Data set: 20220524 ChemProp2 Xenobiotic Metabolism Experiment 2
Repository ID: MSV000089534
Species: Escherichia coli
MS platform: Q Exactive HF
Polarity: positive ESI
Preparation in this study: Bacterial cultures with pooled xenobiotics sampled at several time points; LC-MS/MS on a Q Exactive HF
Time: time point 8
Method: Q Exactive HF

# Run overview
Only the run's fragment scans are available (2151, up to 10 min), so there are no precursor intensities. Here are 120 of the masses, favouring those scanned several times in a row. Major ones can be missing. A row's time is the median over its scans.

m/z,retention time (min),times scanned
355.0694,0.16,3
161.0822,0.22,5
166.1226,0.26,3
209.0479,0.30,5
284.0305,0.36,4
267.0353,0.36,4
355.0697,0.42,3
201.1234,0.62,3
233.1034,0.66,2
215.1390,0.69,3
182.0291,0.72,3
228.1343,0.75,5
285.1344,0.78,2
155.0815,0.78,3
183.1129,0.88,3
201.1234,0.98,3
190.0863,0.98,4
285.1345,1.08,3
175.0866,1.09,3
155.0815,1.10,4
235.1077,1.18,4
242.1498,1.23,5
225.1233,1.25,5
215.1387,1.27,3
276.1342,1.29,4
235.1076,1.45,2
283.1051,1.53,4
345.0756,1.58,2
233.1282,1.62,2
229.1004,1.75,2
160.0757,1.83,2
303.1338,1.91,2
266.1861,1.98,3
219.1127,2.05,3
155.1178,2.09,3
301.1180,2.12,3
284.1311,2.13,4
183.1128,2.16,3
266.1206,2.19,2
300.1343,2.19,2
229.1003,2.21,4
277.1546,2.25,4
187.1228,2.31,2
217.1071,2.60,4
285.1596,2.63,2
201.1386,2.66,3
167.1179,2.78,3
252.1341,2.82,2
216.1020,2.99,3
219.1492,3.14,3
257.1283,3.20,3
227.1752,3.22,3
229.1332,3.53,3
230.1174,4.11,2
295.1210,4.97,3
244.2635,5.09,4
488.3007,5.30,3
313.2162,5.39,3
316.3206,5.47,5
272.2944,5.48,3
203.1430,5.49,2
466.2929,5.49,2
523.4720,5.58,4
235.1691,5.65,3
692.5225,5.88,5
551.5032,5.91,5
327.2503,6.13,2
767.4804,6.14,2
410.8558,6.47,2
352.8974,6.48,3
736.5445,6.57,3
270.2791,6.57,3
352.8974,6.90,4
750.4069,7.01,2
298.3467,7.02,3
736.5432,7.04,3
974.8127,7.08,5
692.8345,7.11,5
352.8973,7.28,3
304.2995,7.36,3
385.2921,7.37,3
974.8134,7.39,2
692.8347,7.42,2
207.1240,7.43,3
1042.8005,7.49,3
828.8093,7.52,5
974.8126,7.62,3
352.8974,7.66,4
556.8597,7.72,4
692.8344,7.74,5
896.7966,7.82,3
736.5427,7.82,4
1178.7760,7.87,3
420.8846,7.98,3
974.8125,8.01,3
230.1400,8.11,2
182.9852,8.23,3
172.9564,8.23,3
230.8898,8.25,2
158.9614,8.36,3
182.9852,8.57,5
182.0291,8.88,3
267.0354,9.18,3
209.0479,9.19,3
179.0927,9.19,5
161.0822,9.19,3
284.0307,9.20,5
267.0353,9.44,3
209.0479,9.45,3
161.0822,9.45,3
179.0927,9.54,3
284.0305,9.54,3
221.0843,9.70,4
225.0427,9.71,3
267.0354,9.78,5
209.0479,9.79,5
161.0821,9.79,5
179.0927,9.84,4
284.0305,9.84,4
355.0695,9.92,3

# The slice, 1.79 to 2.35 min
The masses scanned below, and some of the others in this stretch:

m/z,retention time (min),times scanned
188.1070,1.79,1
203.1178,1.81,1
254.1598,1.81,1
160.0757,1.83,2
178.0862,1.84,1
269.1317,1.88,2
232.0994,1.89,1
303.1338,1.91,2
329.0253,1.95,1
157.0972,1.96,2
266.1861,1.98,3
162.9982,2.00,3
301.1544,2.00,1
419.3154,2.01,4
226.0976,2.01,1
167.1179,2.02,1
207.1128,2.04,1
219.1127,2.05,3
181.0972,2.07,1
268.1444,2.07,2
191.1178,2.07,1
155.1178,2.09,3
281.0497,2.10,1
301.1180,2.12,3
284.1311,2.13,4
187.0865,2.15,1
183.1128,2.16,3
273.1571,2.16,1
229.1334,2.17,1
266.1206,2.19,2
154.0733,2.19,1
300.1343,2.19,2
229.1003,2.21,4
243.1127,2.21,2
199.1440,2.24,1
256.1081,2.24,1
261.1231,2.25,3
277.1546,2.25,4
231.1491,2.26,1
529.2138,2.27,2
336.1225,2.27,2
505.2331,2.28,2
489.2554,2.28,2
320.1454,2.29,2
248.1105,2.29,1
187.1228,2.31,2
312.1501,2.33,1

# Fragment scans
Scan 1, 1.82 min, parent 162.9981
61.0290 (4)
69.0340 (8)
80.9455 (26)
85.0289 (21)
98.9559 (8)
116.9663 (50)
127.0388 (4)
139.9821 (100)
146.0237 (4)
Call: Reads as inorganic or metal-containing ion. This scan alone may not settle the call.

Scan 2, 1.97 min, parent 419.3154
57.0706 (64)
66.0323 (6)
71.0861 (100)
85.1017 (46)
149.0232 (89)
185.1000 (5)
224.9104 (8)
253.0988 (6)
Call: C26H43O4+; most likely C26H42O4 as [M+H]+. No structure assigned. Likely class: Benzene and substituted derivatives.
Annotated peaks:
  57.0706: C4H9+
  71.0861: C5H11+
  85.1017: C6H13+
  149.0232: C8H5O3+

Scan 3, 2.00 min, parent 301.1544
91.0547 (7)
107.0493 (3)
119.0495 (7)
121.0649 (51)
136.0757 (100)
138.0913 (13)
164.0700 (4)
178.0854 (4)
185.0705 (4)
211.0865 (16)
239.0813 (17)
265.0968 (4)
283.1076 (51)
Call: C17H21N2O3+; most likely C17H20N2O3 as [M+H]+. No structure assigned. Likely class: Carboxylic acids and derivatives.
Annotated peaks:
  91.0547: C7H7+
  119.0495: C8H7O+
  121.0649: C8H9O+
  136.0757: C8H10NO+
  138.0913: C8H12NO+
  178.0854: C10H12NO2+
  211.0865: C13H11N2O+
  239.0813: C14H11N2O2+
Possible structures for C17H20N2O3 [M+H]+ (probability):
  NC(Cc1ccc(O)cc1)C(=O)NCCc1ccc(O)cc1 (in silico): 22%
  none of these: 78%

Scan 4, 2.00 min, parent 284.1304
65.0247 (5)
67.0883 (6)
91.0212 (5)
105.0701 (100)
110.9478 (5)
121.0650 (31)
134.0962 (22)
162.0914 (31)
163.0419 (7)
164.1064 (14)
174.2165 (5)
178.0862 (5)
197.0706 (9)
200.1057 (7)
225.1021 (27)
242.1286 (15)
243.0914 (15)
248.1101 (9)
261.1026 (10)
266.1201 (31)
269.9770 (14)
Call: C14H22NO3S+; most likely C14H21NO3S as [M+H]+. No structure assigned. Likely class: Benzene and substituted derivatives.
Annotated peaks:
  91.0212: C3H7OS+
  105.0701: C8H9+
  121.0650: C8H9O+
  134.0962: C9H12N+
  162.0914: C10H12NO+
  163.0419: C6H11O3S+
  164.1064: C10H14NO+
  178.0862: C10H12NO2+
  248.1101: C14H18NOS+
Possible structures for C14H21NO3S [M+H]+ (probability):
  CSCC(O)C(O)C(C=O)NCCc1ccccc1 (in silico): 11%
  none of these: 89%

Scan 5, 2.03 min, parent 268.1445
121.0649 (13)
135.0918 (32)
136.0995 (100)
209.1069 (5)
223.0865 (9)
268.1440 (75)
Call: The ion is C16H18N3O+.
Annotated peaks:
  121.0649: C8H9O+
  135.0918: C8H11N2+
  136.0995: C8H12N2+•
  209.1069: C14H13N2+
  223.0865: C14H11N2O+
  268.1440: C16H18N3O+ (precursor)
Possible structures for C16H17N3O [M+H]+ (probability):
  3-[2-(dimethylamino)anilino]-1,3-dihydroindol-2-one, CN(C)c1ccccc1NC1C(=O)Nc2ccccc21: 10%
  3-[4-(dimethylamino)anilino]-1,3-dihydroindol-2-one, CN(C)c1ccc(NC2C(=O)Nc3ccccc32)cc1: 6%
  none of these: 84%

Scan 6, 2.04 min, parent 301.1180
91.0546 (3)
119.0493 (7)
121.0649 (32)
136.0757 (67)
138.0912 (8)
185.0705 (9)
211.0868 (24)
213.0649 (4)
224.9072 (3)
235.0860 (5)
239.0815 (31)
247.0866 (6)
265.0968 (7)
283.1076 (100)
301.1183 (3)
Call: C16H17N2O4+; most likely C16H16N2O4 as [M+H]+. No structure assigned.
Annotated peaks:
  119.0493: C8H7O+
  121.0649: C8H9O+
  136.0757: C8H10NO+
  138.0912: C8H12NO+
  185.0705: C11H9N2O+
  211.0868: C13H11N2O+
  235.0860: C15H11N2O+
  239.0815: C14H11N2O2+
  247.0866: C16H11N2O+
  265.0968: C16H13N2O2+
  283.1076: C16H15N2O3+
  301.1183: C16H17N2O4+ (precursor)

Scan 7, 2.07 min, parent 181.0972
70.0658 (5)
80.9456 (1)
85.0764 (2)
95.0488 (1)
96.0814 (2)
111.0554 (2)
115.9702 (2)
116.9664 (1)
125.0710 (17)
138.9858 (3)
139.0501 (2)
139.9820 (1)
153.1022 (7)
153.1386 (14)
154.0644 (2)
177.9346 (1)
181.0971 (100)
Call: Tentative composition C9H13N2O2+. Possibly formed in the source.
Annotated peaks:
  70.0658: C4H8N+
  85.0764: C4H9N2+
  95.0488: C6H7O+
  96.0814: C6H10N+
  111.0554: C5H7N2O+
  125.0710: C6H9N2O+
  139.0501: C6H7N2O2+
  153.1022: C8H13N2O+
  181.0971: C9H13N2O2+ (precursor)

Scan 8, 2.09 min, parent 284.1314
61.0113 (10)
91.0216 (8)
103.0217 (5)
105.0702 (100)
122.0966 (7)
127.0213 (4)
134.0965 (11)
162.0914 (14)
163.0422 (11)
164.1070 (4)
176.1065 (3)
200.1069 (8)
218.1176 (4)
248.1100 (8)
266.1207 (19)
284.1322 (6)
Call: C14H22NO3S+; most likely C14H21NO3S as [M+H]+. No structure assigned. Likely class: Benzene and substituted derivatives.
Annotated peaks:
  61.0113: C2H5S+
  91.0216: C3H7OS+
  103.0217: C4H7OS+
  105.0702: C8H9+
  122.0966: C8H12N+
  134.0965: C9H12N+
  162.0914: C10H12NO+
  163.0422: C6H11O3S+
  200.1069: C13H14NO+
  218.1176: C13H16NO2+
  248.1100: C14H18NOS+
  266.1207: C14H20NO2S+
  284.1322: C14H22NO3S+ (precursor)
Possible structures for C14H21NO3S [M+H]+ (probability):
  CSCC(O)C(O)C(C=O)NCCc1ccccc1 (in silico): 11%
  none of these: 89%

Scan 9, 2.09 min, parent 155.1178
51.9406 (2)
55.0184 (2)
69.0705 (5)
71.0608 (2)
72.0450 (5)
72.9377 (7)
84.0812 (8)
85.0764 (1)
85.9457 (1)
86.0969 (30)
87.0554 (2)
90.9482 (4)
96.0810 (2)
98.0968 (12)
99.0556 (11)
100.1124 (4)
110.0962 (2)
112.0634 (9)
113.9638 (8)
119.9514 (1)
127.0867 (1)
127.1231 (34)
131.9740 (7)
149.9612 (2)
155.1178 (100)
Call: C8H15N2O+; most likely C8H14N2O as [M+H]+. No structure assigned.
Annotated peaks:
  55.0184: C3H3O+
  69.0705: C5H9+
  71.0608: C3H7N2+
  72.0450: C3H6NO+
  84.0812: C5H10N+
  85.0764: C4H9N2+
  86.0969: C5H12N+
  87.0554: C3H7N2O+
  96.0810: C6H10N+
  98.0968: C6H12N+
  99.0556: C4H7N2O+
  100.1124: C6H14N+
  110.0962: C7H12N+
  127.1231: C7H15N2+
  155.1178: C8H15N2O+ (precursor)

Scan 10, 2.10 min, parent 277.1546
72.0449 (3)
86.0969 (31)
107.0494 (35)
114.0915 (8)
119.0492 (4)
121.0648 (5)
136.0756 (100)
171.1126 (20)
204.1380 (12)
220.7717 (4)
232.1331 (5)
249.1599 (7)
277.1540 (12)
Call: Putatively Cyclo(Tyr-Leu) (C15H20N2O3, [M+H]+): CC(C)CC1NC(=O)C(Cc2ccc(O)cc2)NC1=O No standard was run, so an isomer is possible.
Annotated peaks:
  72.0449: C3H6NO+
  86.0969: C5H12N+
  107.0494: C7H7O+
  114.0915: C6H12NO+
  119.0492: C8H7O+
  121.0648: C8H9O+
  136.0756: C8H10NO+
  171.1126: C8H15N2O2+
  204.1380: C13H18NO+
  232.1331: C14H18NO2+
  249.1599: C14H21N2O2+
  277.1540: C15H21N2O3+ (precursor)

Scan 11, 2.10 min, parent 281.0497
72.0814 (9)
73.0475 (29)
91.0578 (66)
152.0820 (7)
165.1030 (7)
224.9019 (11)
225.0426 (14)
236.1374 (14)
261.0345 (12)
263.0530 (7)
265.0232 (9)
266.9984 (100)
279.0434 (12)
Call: Reads as siloxane background ion.

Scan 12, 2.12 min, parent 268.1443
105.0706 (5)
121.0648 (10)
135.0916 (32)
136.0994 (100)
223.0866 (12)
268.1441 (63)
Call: The ion is C16H18N3O+.
Annotated peaks:
  105.0706: C8H9+
  121.0648: C8H9O+
  135.0916: C8H11N2+
  136.0994: C8H12N2+•
  223.0866: C14H11N2O+
  268.1441: C16H18N3O+ (precursor)
Possible structures for C16H17N3O [M+H]+ (probability):
  3-[2-(dimethylamino)anilino]-1,3-dihydroindol-2-one, CN(C)c1ccccc1NC1C(=O)Nc2ccccc21: 10%
  3-[4-(dimethylamino)anilino]-1,3-dihydroindol-2-one, CN(C)c1ccc(NC2C(=O)Nc3ccccc32)cc1: 6%
  none of these: 84%

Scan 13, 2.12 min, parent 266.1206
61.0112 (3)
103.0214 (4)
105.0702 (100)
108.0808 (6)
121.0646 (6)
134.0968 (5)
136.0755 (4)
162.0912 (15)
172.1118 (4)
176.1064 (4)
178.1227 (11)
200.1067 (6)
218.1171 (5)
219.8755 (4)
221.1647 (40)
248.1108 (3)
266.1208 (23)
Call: Elutes with scan 4, and together they fit one molecule, C14H21NO3S, as [M+H]+ there and [M+H-H2O]+ here. That would make the ion C14H20NO2S+.
Annotated peaks:
  105.0702: C8H9+
  108.0808: C7H10N+
  121.0646: C8H9O+
  134.0968: C9H12N+
  136.0755: C8H10NO+
  162.0912: C10H12NO+
  176.1064: C11H14NO+
  178.1227: C11H16NO+
  200.1067: C13H14NO+
  218.1171: C13H16NO2+
  266.1208: C14H20NO2S+ (precursor)

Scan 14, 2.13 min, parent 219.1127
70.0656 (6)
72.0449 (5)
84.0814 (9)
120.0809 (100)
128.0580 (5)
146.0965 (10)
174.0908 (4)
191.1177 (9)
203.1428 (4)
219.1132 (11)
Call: The ion is C12H15N2O2+. Likely class: Carboxylic acids and derivatives.
Annotated peaks:
  70.0656: C4H8N+
  72.0449: C3H6NO+
  84.0814: C5H10N+
  120.0809: C8H10N+
  146.0965: C10H12N+
  174.0908: C11H12NO+
  191.1177: C11H15N2O+
  219.1132: C12H15N2O2+ (precursor)
Possible structures for C12H14N2O2 [M+H]+ (probability):
  Cyclo(L-Phe-Ala), CC1NC(=O)C(Cc2ccccc2)NC1=O: 46%
  none of these: 54%

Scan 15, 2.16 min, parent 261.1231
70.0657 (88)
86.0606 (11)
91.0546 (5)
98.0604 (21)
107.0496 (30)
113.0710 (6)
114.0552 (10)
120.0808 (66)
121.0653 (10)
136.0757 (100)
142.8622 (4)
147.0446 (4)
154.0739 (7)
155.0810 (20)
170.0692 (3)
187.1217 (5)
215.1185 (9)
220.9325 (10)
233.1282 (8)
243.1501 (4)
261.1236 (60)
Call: C14H17N2O3+; most likely C14H16N2O3 as [M+H]+. No structure assigned. Likely class: Carboxylic acids and derivatives.
Annotated peaks:
  70.0657: C4H8N+
  86.0606: C4H8NO+
  91.0546: C7H7+
  98.0604: C5H8NO+
  107.0496: C7H7O+
  113.0710: C5H9N2O+
  114.0552: C5H8NO2+
  120.0808: C8H10N+
  121.0653: C8H9O+
  136.0757: C8H10NO+
  147.0446: C9H7O2+
  155.0810: C7H11N2O2+
  215.1185: C13H15N2O+
  233.1282: C13H17N2O2+
  261.1236: C14H17N2O3+ (precursor)

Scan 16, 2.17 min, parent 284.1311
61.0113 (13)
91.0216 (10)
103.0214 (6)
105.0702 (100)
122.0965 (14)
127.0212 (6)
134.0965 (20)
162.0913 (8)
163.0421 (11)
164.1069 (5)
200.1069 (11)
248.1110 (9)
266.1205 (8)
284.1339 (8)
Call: C14H22NO3S+; most likely C14H21NO3S as [M+H]+. No structure assigned.
Annotated peaks:
  61.0113: C2H5S+
  91.0216: C3H7OS+
  103.0214: C4H7OS+
  105.0702: C8H9+
  122.0965: C8H12N+
  127.0212: C6H7OS+
  134.0965: C9H12N+
  162.0913: C10H12NO+
  163.0421: C6H11O3S+
  164.1069: C10H14NO+
  200.1069: C13H14NO+
  248.1110: C14H18NOS+
  266.1205: C14H20NO2S+
  284.1339: C14H22NO3S+ (precursor)

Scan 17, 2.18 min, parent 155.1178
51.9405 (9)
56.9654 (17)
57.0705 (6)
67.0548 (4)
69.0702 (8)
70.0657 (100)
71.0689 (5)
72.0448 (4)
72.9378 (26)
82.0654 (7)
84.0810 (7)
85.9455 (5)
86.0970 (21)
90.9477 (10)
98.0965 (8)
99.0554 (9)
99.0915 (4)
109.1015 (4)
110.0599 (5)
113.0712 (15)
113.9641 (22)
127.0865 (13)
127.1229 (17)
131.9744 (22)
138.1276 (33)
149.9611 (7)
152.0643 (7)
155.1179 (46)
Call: The ion is C8H15N2O+.
Annotated peaks:
  57.0705: C4H9+
  67.0548: C5H7+
  69.0702: C5H9+
  70.0657: C4H8N+
  72.0448: C3H6NO+
  82.0654: C5H8N+
  84.0810: C5H10N+
  86.0970: C5H12N+
  98.0965: C6H12N+
  99.0554: C4H7N2O+
  110.0599: C6H8NO+
  113.0712: C5H9N2O+
  127.0865: C6H11N2O+
  127.1229: C7H15N2+
  155.1179: C8H15N2O+ (precursor)

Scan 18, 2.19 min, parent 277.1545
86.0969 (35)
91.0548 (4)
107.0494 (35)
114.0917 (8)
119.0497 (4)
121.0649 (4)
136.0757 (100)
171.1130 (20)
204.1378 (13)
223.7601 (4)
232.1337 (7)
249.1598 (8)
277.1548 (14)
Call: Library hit: Cyclo(Tyr-Leu); C15H20N2O3; [M+H]+; CC(C)CC1NC(=O)C(Cc2ccc(O)cc2)NC1=O. Stereochemistry is not determined. Class: Carboxylic acids and derivatives.
Annotated peaks:
  86.0969: C5H12N+
  91.0548: C7H7+
  107.0494: C7H7O+
  114.0917: C6H12NO+
  119.0497: C8H7O+
  121.0649: C8H9O+
  136.0757: C8H10NO+
  171.1130: C8H15N2O2+
  204.1378: C13H18NO+
  232.1337: C14H18NO2+
  249.1598: C14H21N2O2+
  277.1548: C15H21N2O3+ (precursor)

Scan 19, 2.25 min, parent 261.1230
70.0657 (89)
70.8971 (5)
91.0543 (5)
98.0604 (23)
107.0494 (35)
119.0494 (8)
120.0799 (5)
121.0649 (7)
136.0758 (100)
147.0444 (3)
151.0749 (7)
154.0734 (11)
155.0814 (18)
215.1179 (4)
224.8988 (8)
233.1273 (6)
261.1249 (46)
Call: Putatively cyclo(tyrosyl-prolyl) (C14H16N2O3, [M+H]+): O=C1C(Cc2ccc(O)cc2)N=C(O)C2CCCN12 Stereochemistry is not determined.
Annotated peaks:
  70.0657: C4H8N+ pyrrolinium (proline/pyrrolidine immonium)
  98.0604: C5H8NO+
  107.0494: C7H7O+ hydroxybenzyl
  119.0494: C8H7O+
  136.0758: C8H10NO+ tyrosine immonium
  147.0444: C9H7O2+
  154.0734: C7H10N2O2+•
  155.0814: C7H11N2O2+ (piece *C1N=C(O)C2CCCN2C1=O)
  261.1249: C14H17N2O3+ (precursor)

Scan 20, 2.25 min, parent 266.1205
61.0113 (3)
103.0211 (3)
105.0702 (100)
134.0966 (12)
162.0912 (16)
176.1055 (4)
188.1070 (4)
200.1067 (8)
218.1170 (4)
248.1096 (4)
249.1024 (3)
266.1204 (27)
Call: This mass peaks at the same time as that of scan 4, and the two masses fit one molecule, C14H21NO3S, as [M+H]+ there and [M+H-H2O]+ here. The ion is then C14H20NO2S+.
Annotated peaks:
  105.0702: C8H9+
  134.0966: C9H12N+
  162.0912: C10H12NO+
  200.1067: C13H14NO+
  218.1170: C13H16NO2+
  248.1096: C14H18NOS+
  266.1204: C14H20NO2S+ (precursor)

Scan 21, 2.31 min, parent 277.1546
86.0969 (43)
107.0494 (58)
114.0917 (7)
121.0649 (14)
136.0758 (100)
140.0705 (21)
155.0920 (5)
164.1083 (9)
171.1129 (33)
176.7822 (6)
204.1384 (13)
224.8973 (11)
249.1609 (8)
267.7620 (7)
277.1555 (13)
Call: Level 3: C15H20N2O3 | [M+H]+ | Cyclo(Tyr-Leu) or isomer | CC(C)CC1NC(=O)C(Cc2ccc(O)cc2)NC1=O.
Annotated peaks:
  86.0969: C5H12N+
  107.0494: C7H7O+
  136.0758: C8H10NO+
  171.1129: C8H15N2O2+
  204.1384: C13H18NO+
  277.1555: C15H21N2O3+ (precursor)

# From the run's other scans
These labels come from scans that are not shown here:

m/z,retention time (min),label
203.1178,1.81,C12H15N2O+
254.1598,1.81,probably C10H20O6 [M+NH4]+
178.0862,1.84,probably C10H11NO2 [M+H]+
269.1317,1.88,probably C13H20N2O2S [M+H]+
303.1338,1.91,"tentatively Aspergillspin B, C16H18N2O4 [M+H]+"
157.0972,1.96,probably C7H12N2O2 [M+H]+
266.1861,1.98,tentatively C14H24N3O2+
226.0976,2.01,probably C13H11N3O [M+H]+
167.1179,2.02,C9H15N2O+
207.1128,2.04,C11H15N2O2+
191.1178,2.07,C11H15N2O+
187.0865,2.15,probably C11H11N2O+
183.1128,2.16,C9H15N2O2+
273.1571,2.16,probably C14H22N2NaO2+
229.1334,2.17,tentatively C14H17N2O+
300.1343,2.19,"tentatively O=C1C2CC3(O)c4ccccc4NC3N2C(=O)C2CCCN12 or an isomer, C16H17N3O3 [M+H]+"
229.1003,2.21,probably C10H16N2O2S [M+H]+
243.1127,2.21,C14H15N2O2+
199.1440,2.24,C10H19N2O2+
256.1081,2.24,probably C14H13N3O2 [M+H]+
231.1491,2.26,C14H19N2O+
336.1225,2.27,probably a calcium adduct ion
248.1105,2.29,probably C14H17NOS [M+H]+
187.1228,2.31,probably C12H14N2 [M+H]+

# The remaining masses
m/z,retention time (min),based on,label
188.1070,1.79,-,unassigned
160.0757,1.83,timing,probably [M+H-H2O]+ of the molecule that gives 178.0862 (C10H11NO2)
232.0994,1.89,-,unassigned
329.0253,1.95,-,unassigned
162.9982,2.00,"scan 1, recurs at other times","probably an inorganic or metal-containing ion (perhaps background, or a peak's tail)"
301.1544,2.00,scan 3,probably C17H20N2O3 [M+H]+
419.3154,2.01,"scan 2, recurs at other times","probably C26H42O4 [M+H]+ (perhaps background, or a peak's tail)"
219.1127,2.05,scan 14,C12H15N2O2+
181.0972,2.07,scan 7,tentatively C9H13N2O2+
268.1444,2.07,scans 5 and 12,C16H18N3O+
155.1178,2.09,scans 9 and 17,probably C8H14N2O [M+H]+
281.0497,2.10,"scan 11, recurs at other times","probably a siloxane background ion (perhaps background, or a peak's tail)"
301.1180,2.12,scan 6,probably C16H16N2O4 [M+H]+
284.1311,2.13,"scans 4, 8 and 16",probably C14H21NO3S [M+H]+
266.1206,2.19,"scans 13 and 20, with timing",probably [M+H-H2O]+ of the molecule that gives 284.1311 (C14H21NO3S)
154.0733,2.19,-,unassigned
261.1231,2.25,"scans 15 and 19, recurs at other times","putatively cyclo(tyrosyl-prolyl), C14H16N2O3 [M+H]+ (perhaps background, or a peak's tail)"
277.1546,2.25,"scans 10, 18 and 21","putatively Cyclo(Tyr-Leu) or an isomer, C15H20N2O3 [M+H]+"
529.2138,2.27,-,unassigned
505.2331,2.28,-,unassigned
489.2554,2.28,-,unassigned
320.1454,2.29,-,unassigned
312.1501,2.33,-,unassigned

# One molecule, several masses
- At 1.84 min, 2 masses probably come from one molecule, C10H11NO2: 178.0862 [M+H]+ and 160.0757 [M+H-H2O]+.
- At 2.13 min, 2 masses probably come from one molecule, C14H21NO3S: 284.1311 [M+H]+ and 266.1206 [M+H-H2O]+.